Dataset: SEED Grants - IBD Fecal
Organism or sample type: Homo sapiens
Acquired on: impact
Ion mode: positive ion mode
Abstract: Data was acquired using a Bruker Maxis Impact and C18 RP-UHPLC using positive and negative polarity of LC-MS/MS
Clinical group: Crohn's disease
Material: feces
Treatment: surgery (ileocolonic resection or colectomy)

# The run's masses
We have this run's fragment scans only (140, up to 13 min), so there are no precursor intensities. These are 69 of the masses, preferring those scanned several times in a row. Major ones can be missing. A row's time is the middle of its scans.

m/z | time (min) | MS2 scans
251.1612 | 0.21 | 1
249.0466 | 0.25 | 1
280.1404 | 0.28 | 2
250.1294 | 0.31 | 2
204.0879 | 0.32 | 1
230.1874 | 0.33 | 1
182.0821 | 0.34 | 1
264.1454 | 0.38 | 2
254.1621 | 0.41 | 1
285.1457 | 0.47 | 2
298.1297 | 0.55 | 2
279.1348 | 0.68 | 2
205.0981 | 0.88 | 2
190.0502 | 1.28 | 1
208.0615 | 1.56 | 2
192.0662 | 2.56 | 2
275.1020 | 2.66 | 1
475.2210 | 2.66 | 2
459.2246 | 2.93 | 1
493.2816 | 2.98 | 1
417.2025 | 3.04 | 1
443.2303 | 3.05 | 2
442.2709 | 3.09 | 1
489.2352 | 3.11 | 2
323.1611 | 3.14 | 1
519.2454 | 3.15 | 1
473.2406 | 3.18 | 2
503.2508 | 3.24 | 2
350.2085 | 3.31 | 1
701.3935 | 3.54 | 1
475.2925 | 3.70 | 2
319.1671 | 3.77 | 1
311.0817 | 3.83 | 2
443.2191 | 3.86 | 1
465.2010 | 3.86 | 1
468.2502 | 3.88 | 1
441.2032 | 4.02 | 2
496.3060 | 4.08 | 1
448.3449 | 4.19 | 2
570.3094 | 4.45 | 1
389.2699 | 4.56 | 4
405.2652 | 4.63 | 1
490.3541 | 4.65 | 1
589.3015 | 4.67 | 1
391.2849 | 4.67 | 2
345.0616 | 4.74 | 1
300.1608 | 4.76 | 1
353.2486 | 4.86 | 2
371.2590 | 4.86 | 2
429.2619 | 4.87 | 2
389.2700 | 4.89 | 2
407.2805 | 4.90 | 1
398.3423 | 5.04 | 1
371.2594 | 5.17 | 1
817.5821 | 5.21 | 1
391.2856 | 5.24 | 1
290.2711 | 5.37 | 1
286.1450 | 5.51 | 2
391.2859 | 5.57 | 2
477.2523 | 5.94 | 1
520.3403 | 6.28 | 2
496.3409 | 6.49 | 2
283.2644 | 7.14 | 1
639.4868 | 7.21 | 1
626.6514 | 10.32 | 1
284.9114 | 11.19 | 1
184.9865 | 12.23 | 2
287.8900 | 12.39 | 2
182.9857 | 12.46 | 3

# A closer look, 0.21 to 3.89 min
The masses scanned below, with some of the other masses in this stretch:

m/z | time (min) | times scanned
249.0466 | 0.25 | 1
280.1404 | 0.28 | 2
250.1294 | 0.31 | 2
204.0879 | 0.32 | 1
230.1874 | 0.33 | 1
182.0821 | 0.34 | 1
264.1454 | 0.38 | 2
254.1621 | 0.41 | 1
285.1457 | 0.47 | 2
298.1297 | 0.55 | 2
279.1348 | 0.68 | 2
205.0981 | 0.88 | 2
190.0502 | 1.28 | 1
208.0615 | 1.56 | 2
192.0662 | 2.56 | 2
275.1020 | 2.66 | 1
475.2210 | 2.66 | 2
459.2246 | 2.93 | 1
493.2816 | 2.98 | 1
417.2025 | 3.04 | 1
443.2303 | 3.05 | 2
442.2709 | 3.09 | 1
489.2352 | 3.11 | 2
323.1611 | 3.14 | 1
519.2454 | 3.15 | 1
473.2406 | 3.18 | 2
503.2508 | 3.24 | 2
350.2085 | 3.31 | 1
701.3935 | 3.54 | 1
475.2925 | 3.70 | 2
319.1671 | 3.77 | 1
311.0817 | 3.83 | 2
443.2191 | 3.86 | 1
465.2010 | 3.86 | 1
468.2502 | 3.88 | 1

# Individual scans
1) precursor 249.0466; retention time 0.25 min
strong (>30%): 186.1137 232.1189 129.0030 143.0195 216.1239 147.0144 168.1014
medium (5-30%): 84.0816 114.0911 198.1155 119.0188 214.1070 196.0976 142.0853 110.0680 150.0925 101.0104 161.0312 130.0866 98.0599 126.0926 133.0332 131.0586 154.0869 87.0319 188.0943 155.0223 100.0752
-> No confident match or formula.

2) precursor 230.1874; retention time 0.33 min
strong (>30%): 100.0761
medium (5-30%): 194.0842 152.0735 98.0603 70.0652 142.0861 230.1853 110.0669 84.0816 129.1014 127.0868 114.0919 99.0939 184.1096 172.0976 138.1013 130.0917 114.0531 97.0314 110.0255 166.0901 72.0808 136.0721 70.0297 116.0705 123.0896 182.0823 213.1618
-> Tentative composition C11H24N3O2+. Confidence 0.56.
Peak formulas, by exact mass: 70.0297: C3H4NO+ (C8H20N2O lost); 70.0652: C4H8N+ (C7H16N2O2 lost); 72.0808: C4H10N+ (C7H14N2O2 lost); 84.0816: C5H10N+ (C6H14N2O2 lost); 98.0603: C5H8NO+ (C6H16N2O lost); 100.0761: C5H10NO+ (C6H14N2O lost); 114.0919: C6H12NO+ (C5H12N2O lost); 116.0705: C5H10NO2+ (C6H14N2 lost); 127.0868: C6H11N2O+ (C5H13NO lost); 142.0861: C7H12NO2+ (C4H12N2 lost); 230.1853: C11H24N3O2+ precursor

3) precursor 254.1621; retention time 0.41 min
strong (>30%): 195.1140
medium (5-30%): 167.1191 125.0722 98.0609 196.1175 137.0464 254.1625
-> [M+H]+ of C11H19N5O2; a weak lead is Verpacamide A, NC(N)=NCCCC1NC(=O)C2CCCN2C1=O or something close to it. Confidence 0.67. Likely class: Carboxylic acids and derivatives.
Peak formulas, by exact mass: 98.0609: C5H8NO+ (C6H12N4O lost); 125.0722: C6H9N2O+ (C5H11N3O lost); 137.0464: C5H5N4O+ (C6H15NO lost); 167.1191: C9H15N2O+ (C2H5N3O lost); 195.1140: C10H15N2O2+ (CH5N3 lost); 254.1625: C11H20N5O2+ precursor

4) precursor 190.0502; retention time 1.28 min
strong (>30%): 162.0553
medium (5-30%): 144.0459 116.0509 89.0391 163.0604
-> [M+H]+ of C10H7NO3, probably Kynurenic acid, O=C(O)c1cc(=O)c2ccccc2[nH]1. Confidence 0.80. Likely class: Quinolines and derivatives.
Structure candidates for C10H7NO3 [M+H]+, most likely first: 0.80 Kynurenic acid, O=C(O)c1cc(=O)c2ccccc2[nH]1; 0.05 8-hydroxy-2-quinolinecarboxylic acid, O=C(O)c1ccc2cccc(O)c2n1; 0.15 other
Peak formulas, by exact mass: 89.0391: C7H5+ (C3H3NO3 lost); 144.0459: C9H6NO+ (CH2O2 lost); 162.0553: C9H8NO2+ (CO lost)

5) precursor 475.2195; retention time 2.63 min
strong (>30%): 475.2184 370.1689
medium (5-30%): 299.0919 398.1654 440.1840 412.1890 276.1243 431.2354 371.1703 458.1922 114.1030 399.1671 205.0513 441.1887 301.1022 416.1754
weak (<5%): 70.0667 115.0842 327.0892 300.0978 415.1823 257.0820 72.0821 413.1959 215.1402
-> Losses from the precursor: NH3 to 458.1922, H2O + NH3 to 440.1840. Fragments with one fitting formula: 114.1030 C5H12N3+.

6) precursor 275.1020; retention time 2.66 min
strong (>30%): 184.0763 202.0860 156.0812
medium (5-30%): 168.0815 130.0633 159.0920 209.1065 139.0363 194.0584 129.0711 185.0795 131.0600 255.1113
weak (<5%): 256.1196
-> Ranked ion formulas (unconfirmed): C14H15N2O4+, score 0.27. Fragments with one fitting formula: 159.0920 C10H11N2+, 156.0812 C11H10N+, 131.0600 C8H7N2+, 129.0711 C10H9+.

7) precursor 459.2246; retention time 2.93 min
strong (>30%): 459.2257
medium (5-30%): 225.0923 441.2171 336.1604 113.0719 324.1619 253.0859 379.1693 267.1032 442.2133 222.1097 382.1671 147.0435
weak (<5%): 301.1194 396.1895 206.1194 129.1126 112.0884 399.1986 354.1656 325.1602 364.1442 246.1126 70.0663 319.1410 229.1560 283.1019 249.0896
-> Ranked ion formulas (unconfirmed): C23H31N4O6+, score 0.63. The first would be C23H30N4O6 as [M+H]+. Under C23H31N4O6+: peaks explained: 441.2171 C23H29N4O5+, 382.1671 C22H24NO5+, 354.1656 C16H24N3O6+, 336.1604 C21H22NO3+, 324.1619 C20H22NO3+, 319.1410 C15H19N4O4+, 301.1194 C16H17N2O4+, 267.1032 C17H15O3+, 253.0859 C16H13O3+, 246.1126 C14H16NO3+, 229.1560 C11H21N2O3+, 225.0923 C15H13O2+, 222.1097 C7H16N3O5+, 206.1194 C12H16NO2+, 113.0719 C5H9N2O+, 70.0663 C4H8N+.

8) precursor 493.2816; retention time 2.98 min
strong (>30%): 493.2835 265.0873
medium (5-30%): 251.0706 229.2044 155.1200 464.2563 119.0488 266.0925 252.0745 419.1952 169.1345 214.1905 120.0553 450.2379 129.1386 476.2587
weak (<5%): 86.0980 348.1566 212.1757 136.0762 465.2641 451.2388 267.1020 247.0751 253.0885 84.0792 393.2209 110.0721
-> [M+H]+ of C28H36N4O4; a weak lead is O=C1C2c3cc(ccc3OC2c2ccc(O)cc2)C2CC(O)=NCCCN1CCCCNCCCN2 or something close to it. Confidence 0.51.
Structure candidates for C28H36N4O4 [M+H]+, most likely first: 0.35 O=C1C2c3cc(ccc3OC2c2ccc(O)cc2)C2CC(O)=NCCCN1CCCCNCCCN2; 0.12 O=C1CC2NCCCNCCCCN(CCCN1)C(=O)C=Cc1ccc(O)c(c1)Oc1ccc2cc1; 0.11 O=C1CC2NCCCNCCCCN(CCCN1)C(=O)C1c3c(cccc32)OC1c1ccc(O)cc1; 0.06 O=C1CC2NCCCCNCCCN(CCCN1)C(=O)C1c3cc2ccc3OC1c1ccc(O)cc1; 0.36 other
Peak formulas, by exact mass: 110.0721: C5H8N3+; 119.0488: C8H7O+; 120.0553: C6H6N3+; 129.1386: C7H17N2+; 136.0762: C8H10NO+; 169.1345: C9H17N2O+; 212.1757: C11H22N3O+; 251.0706: C16H11O3+; 265.0873: C17H13O3+; 267.1020: C17H15O3+; 464.2563: C27H34N3O4+ (CH3N lost); 476.2587: C28H34N3O4+ (NH3 lost); 493.2835: C28H37N4O4+ precursor

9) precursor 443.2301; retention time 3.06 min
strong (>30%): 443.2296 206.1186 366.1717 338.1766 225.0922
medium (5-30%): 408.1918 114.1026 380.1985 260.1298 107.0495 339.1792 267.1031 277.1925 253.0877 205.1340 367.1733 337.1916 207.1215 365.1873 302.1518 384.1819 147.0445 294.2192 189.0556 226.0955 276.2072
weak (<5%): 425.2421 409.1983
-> Tentative composition C23H31N4O5+. Confidence 0.53.
Peak formulas, by exact mass: 107.0495: C7H7O+; 114.1026: C5H12N3+; 147.0445: C9H7O2+; 189.0556: C11H9O3+; 205.1340: C12H17N2O+; 206.1186: C12H16NO2+; 225.0922: C15H13O2+; 253.0877: C16H13O3+ (C7H18N4O2 lost); 260.1298: C15H18NO3+ (C8H13N3O2 lost); 267.1031: C17H15O3+ (C6H16N4O2 lost); 276.2072: C16H26N3O+ (C7H5NO4 lost); 277.1925: C16H25N2O2+ (C7H6N2O3 lost); 302.1518: C16H20N3O3+ (C7H11NO2 lost); 337.1916: C21H25N2O2+ (C2H6N2O3 lost); 338.1766: C21H24NO3+ (C2H7N3O2 lost); 365.1873: C22H25N2O3+ (CH6N2O2 lost); 366.1717: C22H24NO4+ (CH7N3O lost); 380.1985: C22H26N3O3+ (CH5NO2 lost); 384.1819: C22H26NO5+ (CH5N3 lost); 408.1918: C23H26N3O4+ (H2O + NH3 lost); 443.2296: C23H31N4O5+ precursor

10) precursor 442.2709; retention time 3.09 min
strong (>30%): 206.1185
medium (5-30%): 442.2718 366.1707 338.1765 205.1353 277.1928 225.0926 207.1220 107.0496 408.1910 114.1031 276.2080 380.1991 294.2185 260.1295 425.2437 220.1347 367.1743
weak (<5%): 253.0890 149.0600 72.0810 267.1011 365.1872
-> Ion C25H36N3O4+, likely [M+H]+ of C25H35N3O4; structure open. Confidence 0.82. Likely class: Phenols.
Structure candidates for C25H35N3O4 [M+H]+, most likely first: 0.11 NCCCCN(CCCNC(=O)CCc1ccc(O)cc1)C(=O)CCc1ccc(O)cc1 (in silico); 0.05 O=C(CCc1ccc(O)cc1)NCCCCNCCCNC(=O)CCc1ccc(O)cc1 (in silico); 0.84 other
Peak formulas, by exact mass: 72.0810: C4H10N+; 107.0496: C7H7O+; 114.1031: C5H12N3+; 149.0600: C9H9O2+; 205.1353: C12H17N2O+; 206.1185: C12H16NO2+; 220.1347: C13H18NO2+; 225.0926: C15H13O2+; 260.1295: C15H18NO3+ (C10H18N2O lost); 276.2080: C16H26N3O+ (C9H10O3 lost); 277.1928: C16H25N2O2+ (C9H11NO2 lost); 294.2185: C16H28N3O2+ (C9H8O2 lost); 338.1765: C21H24NO3+ (C4H12N2O lost); 365.1872: C22H25N2O3+; 380.1991: C22H26N3O3+; 425.2437: C25H33N2O4+ (NH3 lost); 442.2718: C25H36N3O4+ precursor

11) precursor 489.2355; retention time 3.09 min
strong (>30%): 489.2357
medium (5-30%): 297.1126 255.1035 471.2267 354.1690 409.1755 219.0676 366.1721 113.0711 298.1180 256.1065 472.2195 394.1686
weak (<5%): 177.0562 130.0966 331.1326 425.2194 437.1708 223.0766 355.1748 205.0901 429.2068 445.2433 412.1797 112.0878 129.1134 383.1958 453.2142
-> Ranked ion formulas (unconfirmed): C24H33N4O7+, score 0.26. Losses from the precursor: H2O to 471.2267, CH2O2 + H2O to 425.2194. Fragments with one fitting formula: 129.1134 C5H13N4+, 113.0711 C5H9N2O+.

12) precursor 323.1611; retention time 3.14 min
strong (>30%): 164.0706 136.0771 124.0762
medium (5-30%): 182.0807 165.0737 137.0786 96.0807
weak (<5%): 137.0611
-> Tentative composition C16H23N2O5+. Confidence 0.51.
Peak formulas, by exact mass: 96.0807: C6H10N+; 124.0762: C7H10NO+ (C9H13NO4 lost); 136.0771: C8H10NO+ (C8H13NO4 lost); 137.0611: C8H9O2+ (C8H14N2O3 lost); 164.0706: C9H10NO2+ (C7H13NO3 lost)

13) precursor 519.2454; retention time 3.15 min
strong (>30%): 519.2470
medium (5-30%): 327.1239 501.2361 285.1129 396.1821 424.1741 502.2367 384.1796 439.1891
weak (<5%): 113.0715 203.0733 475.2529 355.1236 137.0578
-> Losses from the precursor: H2O to 501.2361. Fragments with one fitting formula: 113.0715 C5H9N2O+.

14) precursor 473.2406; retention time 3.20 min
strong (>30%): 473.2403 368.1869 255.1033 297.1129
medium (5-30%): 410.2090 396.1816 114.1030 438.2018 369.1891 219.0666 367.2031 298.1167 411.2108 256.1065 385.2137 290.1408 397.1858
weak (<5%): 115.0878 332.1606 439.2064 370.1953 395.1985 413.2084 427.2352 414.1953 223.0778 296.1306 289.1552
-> Ranked ion formulas (unconfirmed): C24H33N4O6+, score 0.77. The first would be C24H32N4O6 as [M+H]+. Under C24H33N4O6+: fragments: 438.2018 C24H28N3O5+, 427.2352 C23H31N4O4+, 413.2084 C23H29N2O5+, 410.2090 C23H28N3O4+, 396.1816 C23H26NO5+, 395.1985 C23H27N2O4+, 385.2137 C22H29N2O4+, 368.1869 C22H26NO4+, 367.2031 C22H27N2O3+, 332.1606 C17H22N3O4+, 297.1129 C18H17O4+, 296.1306 C18H18NO3+, 290.1408 C16H20NO4+, 289.1552 C16H21N2O3+, 255.1033 C16H15O3+, 115.0878 C5H11N2O+, 114.1030 C5H12N3+.

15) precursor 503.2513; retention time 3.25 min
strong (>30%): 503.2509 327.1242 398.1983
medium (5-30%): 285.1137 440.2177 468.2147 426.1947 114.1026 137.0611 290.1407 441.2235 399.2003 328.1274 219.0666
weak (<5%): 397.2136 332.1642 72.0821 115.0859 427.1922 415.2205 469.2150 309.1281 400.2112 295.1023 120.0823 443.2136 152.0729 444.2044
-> Tentative composition C25H35N4O7+. A better scan would help confirm this. Confidence 0.67.
Peak formulas, by exact mass: 114.1026: C5H12N3+; 137.0611: C8H9O2+; 285.1137: C17H17O4+; 290.1407: C16H20NO4+; 309.1281: C23H17O+; 327.1242: C19H19O5+ (C6H16N4O2 lost); 332.1642: C22H22NO2+; 397.2136: C23H29N2O4+ (C2H6N2O3 lost); 398.1983: C23H28NO5+ (C2H7N3O2 lost); 415.2205: C18H31N4O7+ (C7H4 lost); 426.1947: C24H28NO6+ (CH7N3O lost); 440.2177: C24H30N3O5+ (CH5NO2 lost); 444.2044: C24H30NO7+ (CH5N3 lost); 468.2147: C25H30N3O6+ (H2O + NH3 lost); 503.2509: C25H35N4O7+ precursor

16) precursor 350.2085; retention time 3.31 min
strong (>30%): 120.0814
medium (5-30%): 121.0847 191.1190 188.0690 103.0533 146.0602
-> [M+H]+ of C18H27N3O4; a weak lead is Ala-Phe-Leu, CC(C)CC(NC(=O)C(Cc1ccccc1)NC(=O)C(C)N)C(=O)O or something close to it. Confidence 0.52.
Structure candidates for C18H27N3O4 [M+H]+, most likely first: 0.06 Ala-Phe-Leu, CC(C)CC(NC(=O)C(Cc1ccccc1)NC(=O)C(C)N)C(=O)O; 0.04 Ala-Phe-Ile, CCC(C)C(NC(=O)C(Cc1ccccc1)NC(=O)C(C)N)C(=O)O; 0.90 other
Peak formulas, by exact mass: 120.0814: C8H10N+; 146.0602: C9H8NO+; 191.1190: C11H15N2O+ (C7H13NO3 lost)

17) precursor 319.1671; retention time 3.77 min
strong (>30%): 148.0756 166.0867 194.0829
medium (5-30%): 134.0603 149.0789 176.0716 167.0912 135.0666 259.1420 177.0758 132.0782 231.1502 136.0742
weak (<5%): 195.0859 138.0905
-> Ion C17H23N2O4+, likely [M+H]+ of C17H22N2O4; structure open. Confidence 0.88.
Peak formulas, by exact mass: 134.0603: C8H8NO+ (C9H15NO3 lost); 148.0756: C9H10NO+ (C8H13NO3 lost); 166.0867: C9H12NO2+ (C8H11NO2 lost); 176.0716: C10H10NO2+ (C7H13NO2 lost); 194.0829: C10H12NO3+ (C7H11NO lost); 231.1502: C14H19N2O+ (C3H4O3 lost)

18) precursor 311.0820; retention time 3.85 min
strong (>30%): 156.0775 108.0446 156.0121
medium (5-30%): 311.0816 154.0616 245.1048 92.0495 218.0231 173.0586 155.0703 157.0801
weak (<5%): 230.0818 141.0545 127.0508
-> [M+H]+ of C12H14N4O4S, probably Sulfadimethoxine, COc1cc(NS(=O)(=O)c2ccc(N)cc2)nc(OC)n1. Confidence 0.79. Likely class: Benzene and substituted derivatives.
Structure candidates for C12H14N4O4S [M+H]+, most likely first: 0.79 Sulfadimethoxine, COc1cc(NS(=O)(=O)c2ccc(N)cc2)nc(OC)n1; 0.09 sulphamoprine, COc1cc(OC)nc(NS(=O)(=O)c2ccc(N)cc2)n1; 0.05 Sulfadoxine, COc1ncnc(NS(=O)(=O)c2ccc(N)cc2)c1OC; 0.07 other
Peak formulas, by exact mass: 92.0495: C6H6N+ from *c1ccc(N)cc1; 108.0446: C6H6NO+; 127.0508: C5H7N2O2+ (C7H8N2O2S lost); 141.0545: C7H9O3+ (C5H6N4OS lost); 154.0616: C6H8N3O2+ from *Nc1cc(OC)nc(OC)n1; 155.0703: C8H11O3+ (C4H4N4OS lost); 156.0121: C6H6NO2S+ from *S(=O)(=O)c1ccc(N)cc1; 156.0775: C6H10N3O2+ from *Nc1cc(OC)nc(OC)n1; 218.0231: C6H8N3O4S+ from *S(=O)(=O)Nc1cc(OC)nc(OC)n1; 245.1048: C12H13N4O2+ (H2O2S lost); 311.0816: C12H15N4O4S+ precursor

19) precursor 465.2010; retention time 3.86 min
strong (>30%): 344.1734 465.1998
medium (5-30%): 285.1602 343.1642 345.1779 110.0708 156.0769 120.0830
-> Ion C24H30N2NaO6+, likely [M+Na]+ of C24H30N2O6; structure open. Confidence 0.86. Likely class: Cinnamic acids and derivatives. This ion alone may not settle the call.
Peak formulas, by exact mass: 285.1602: C17H21N2O2+ (C7H9NaO4 lost); 343.1642: C17H24N2NaO4+ (C7H6O2 lost); 465.1998: C24H30N2NaO6+ precursor

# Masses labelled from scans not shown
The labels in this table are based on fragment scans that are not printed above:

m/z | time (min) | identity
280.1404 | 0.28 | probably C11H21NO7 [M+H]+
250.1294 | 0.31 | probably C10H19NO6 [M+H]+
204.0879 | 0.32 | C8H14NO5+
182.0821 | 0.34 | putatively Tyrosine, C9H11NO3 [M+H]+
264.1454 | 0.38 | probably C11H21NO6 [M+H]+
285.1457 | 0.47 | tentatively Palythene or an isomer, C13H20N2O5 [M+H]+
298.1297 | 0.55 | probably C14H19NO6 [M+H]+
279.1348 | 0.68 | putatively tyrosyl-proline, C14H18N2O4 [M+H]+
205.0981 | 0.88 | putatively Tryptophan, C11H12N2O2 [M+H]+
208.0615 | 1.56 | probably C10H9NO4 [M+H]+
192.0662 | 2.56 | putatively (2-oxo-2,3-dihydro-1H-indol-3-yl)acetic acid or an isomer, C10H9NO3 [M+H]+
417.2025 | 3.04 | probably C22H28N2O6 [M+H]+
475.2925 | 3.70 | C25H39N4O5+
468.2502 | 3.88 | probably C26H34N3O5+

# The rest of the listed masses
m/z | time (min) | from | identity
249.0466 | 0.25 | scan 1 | unlabelled
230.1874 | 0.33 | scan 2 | tentatively C11H24N3O2+
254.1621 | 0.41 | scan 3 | tentatively Verpacamide A or an isomer, C11H19N5O2 [M+H]+
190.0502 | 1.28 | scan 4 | likely Kynurenic acid, C10H7NO3 [M+H]+
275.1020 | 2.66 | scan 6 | unlabelled
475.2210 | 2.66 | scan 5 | unlabelled
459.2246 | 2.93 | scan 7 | unlabelled
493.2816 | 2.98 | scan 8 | tentatively O=C1C2c3cc(ccc3OC2c2ccc(O)cc2)C2CC(O)=NCCCN1CCCCNCCCN2 or an isomer, C28H36N4O4 [M+H]+
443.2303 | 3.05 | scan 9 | tentatively C23H31N4O5+
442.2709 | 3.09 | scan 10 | probably C25H35N3O4 [M+H]+
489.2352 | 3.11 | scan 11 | unlabelled
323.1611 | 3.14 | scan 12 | tentatively C16H23N2O5+
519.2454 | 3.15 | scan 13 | unlabelled
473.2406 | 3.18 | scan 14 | unlabelled
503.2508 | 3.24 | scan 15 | tentatively C25H35N4O7+
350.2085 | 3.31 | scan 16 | tentatively Ala-Phe-Leu or an isomer, C18H27N3O4 [M+H]+
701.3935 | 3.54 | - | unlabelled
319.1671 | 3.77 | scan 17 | probably C17H22N2O4 [M+H]+
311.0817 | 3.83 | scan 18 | likely Sulfadimethoxine, C12H14N4O4S [M+H]+, often an added standard
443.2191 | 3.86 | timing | probably [M+H]+ of the molecule that gives 465.2010 (C24H30N2O6)
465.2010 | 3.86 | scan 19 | probably C24H30N2O6 [M+Na]+

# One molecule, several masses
- At 3.86 min, 2 masses probably come from one molecule, C24H30N2O6: 465.2010 [M+Na]+ and 443.2191 [M+H]+.